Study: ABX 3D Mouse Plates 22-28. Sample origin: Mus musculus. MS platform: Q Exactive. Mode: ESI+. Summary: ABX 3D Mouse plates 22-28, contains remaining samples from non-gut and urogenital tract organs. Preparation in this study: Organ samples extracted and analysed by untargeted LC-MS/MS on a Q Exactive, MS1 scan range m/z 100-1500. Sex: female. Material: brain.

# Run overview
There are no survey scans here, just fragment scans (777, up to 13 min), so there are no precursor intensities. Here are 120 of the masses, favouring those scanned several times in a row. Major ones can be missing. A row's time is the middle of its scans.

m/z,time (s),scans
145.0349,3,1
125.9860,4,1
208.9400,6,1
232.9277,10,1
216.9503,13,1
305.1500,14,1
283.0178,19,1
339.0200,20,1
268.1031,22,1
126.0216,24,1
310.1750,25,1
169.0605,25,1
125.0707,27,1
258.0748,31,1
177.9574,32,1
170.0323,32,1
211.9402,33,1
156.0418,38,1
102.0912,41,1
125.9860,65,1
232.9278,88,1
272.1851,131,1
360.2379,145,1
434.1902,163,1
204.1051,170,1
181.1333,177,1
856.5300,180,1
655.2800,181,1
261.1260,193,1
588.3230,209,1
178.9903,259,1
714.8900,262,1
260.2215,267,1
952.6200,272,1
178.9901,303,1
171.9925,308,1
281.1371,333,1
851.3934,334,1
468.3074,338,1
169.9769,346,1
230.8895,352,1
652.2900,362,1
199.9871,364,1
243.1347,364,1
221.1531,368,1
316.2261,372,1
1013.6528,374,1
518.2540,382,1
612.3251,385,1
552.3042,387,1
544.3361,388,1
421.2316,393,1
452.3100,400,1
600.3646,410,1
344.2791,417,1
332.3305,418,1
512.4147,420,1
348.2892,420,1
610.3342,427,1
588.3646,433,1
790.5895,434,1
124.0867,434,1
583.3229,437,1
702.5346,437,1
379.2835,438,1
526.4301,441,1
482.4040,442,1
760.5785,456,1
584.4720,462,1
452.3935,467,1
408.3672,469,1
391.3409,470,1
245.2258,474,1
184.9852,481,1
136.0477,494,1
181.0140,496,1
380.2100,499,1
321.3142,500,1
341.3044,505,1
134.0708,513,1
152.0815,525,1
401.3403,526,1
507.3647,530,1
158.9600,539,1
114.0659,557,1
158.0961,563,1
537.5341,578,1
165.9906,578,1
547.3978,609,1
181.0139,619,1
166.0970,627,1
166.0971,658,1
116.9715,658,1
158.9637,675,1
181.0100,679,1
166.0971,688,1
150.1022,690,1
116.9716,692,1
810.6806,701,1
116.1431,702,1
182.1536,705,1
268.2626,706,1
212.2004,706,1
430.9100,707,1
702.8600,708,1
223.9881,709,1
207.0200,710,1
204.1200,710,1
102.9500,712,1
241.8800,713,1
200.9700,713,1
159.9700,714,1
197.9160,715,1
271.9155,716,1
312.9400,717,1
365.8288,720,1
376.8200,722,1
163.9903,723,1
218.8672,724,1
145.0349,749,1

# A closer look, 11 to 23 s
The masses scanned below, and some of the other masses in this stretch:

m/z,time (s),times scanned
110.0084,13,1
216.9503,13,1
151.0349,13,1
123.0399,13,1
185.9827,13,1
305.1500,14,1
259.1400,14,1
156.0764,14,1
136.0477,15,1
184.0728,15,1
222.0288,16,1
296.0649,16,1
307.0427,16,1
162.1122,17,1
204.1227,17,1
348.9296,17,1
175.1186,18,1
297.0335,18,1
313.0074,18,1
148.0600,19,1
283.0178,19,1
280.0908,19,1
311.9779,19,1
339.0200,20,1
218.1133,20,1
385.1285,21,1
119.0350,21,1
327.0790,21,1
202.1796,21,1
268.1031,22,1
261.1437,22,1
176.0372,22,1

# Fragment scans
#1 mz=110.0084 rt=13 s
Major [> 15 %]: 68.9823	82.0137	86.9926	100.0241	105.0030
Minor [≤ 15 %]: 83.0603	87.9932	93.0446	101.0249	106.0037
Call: Likely magnesium adduct ion: MgC3H4NO2+.

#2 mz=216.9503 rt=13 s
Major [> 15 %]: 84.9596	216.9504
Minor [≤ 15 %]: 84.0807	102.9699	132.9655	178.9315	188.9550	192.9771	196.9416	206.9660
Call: Likely inorganic or metal-containing ion.

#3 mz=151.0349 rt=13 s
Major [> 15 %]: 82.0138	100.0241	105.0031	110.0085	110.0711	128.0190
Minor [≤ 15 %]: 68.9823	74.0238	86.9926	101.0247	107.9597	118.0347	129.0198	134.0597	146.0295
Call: Likely magnesium adduct ion: MgC5H7N2O2+.

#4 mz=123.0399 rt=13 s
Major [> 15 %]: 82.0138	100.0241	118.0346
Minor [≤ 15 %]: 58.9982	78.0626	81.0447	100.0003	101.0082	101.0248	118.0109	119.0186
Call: Likely magnesium adduct ion: MgC4H7N2O+.

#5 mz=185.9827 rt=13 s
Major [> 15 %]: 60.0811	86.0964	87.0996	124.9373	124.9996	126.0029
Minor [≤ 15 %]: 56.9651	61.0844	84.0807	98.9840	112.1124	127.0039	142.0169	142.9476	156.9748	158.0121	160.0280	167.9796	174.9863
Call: Likely inorganic or metal-containing ion. This scan alone may not settle the call.

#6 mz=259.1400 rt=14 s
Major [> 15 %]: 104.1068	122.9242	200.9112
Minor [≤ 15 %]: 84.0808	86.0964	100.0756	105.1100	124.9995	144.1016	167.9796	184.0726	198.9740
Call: Low-mass fragments fit 144.1016 C7H14NO2+, 104.1068 C5H14NO+, 86.0964 C5H12N+. Possible markers: 104.1068 (choline). No formula scored well. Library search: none.

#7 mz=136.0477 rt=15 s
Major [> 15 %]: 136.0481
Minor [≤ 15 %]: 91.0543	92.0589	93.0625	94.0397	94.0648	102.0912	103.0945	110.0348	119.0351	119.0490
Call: Low-mass fragments fit 94.0397 C4H4N3+. No formula scored well. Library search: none.

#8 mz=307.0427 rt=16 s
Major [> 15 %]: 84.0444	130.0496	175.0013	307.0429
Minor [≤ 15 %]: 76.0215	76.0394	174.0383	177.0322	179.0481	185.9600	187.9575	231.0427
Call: Neutral losses: C5H8O4 to 175.0013. Low-mass fragments fit 130.0496 C5H8NO3+, 84.0444 C4H6NO+. Possible markers: 84.0444 (glutamate or glutamine fragment). Tentative formulas, best first: C8H12N4O7P+ 0.26. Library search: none.

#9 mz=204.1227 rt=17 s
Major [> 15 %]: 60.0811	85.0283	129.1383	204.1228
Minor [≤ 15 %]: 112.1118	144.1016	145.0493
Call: [M]+ of C9H18NO4; a weak lead is Acetylcarnitine, CC(=O)OC(CC(=O)O)C[N+](C)(C)C or something close to it.
Peaks:
  60.0811 C3H10N+
  85.0283 C4H5O2+
  112.1118 C7H14N+ (loss of C2H4O4)
  145.0493 C6H9O4+ (loss of C3H9N)
  204.1228 precursor

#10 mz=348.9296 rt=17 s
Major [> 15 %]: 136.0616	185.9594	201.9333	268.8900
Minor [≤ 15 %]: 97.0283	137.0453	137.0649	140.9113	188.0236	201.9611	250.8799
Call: Likely inorganic or metal-containing ion.

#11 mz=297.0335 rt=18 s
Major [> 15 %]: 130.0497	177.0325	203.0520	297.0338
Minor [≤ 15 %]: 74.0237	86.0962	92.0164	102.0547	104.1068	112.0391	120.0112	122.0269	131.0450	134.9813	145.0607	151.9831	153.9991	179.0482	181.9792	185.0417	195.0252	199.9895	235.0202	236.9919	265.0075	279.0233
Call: Tentative composition C7H15NaO9P+. Another ion of the same compound would help confirm this.

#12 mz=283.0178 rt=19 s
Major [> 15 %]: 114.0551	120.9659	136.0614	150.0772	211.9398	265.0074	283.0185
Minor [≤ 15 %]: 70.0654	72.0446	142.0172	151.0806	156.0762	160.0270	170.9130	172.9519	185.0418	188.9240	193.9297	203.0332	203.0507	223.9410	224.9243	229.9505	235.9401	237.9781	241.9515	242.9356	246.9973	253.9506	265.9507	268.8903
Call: Ion C6H13NaO9P+, likely [M+Na]+ of C6H13O9P; structure open. Much of the strong signal is not assigned to this ion.

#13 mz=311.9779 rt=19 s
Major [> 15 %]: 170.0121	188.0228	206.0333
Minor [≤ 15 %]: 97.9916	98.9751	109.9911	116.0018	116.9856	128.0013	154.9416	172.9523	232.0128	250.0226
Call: Likely metal adduct ion.

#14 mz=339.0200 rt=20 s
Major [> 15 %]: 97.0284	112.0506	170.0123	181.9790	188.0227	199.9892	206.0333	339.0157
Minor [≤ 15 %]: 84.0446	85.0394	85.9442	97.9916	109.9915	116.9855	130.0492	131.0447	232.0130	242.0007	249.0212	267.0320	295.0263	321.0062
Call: Low-mass fragments fit 130.0492 C5H8NO3+, 112.0506 C4H6N3O+, 97.0284 C5H5O2+. No formula scored well. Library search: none.

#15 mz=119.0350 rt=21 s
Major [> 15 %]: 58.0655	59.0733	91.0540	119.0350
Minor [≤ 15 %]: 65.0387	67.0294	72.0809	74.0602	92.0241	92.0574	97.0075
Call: The ion is C5H3N4+. Another ion of the same compound would help confirm this.

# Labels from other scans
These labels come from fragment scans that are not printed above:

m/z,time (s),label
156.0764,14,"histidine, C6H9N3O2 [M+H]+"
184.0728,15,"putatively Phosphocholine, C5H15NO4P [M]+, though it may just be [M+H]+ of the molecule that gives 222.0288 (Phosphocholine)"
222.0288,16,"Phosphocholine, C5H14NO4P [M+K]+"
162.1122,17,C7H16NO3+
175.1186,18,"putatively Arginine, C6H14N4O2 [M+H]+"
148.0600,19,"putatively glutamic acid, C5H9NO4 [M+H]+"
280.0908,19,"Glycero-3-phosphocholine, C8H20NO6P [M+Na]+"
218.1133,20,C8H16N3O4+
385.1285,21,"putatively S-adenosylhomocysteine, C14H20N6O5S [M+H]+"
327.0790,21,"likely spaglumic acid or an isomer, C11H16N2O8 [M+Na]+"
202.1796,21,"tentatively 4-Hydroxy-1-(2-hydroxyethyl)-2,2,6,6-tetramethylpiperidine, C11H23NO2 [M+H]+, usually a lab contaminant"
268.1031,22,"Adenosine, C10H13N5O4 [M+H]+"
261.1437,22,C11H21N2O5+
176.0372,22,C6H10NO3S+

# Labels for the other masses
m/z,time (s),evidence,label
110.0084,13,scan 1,probably a magnesium adduct ion
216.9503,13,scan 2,probably an inorganic or metal-containing ion
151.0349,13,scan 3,probably a magnesium adduct ion
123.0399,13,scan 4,probably a magnesium adduct ion
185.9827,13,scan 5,probably an inorganic or metal-containing ion
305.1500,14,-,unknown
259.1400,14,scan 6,unknown
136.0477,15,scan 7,unknown
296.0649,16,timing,probably [M+K]+ of the molecule that gives 280.0908 (Glycero-3-phosphocholine)
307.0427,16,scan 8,unknown
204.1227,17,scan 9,"tentatively Acetylcarnitine or an isomer, C9H18NO4 [M]+"
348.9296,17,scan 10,probably an inorganic or metal-containing ion
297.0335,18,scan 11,tentatively C7H15NaO9P+
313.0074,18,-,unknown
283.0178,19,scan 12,probably C6H13O9P [M+Na]+ (the spectrum may be mixed)
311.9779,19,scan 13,probably a metal adduct ion
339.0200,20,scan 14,unknown
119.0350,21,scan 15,probably C5H3N4+

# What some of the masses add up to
- At 19 s, 2 masses probably come from one molecule, Glycero-3-phosphocholine (C8H20NO6P): 280.0908 [M+Na]+ and 296.0649 [M+K]+.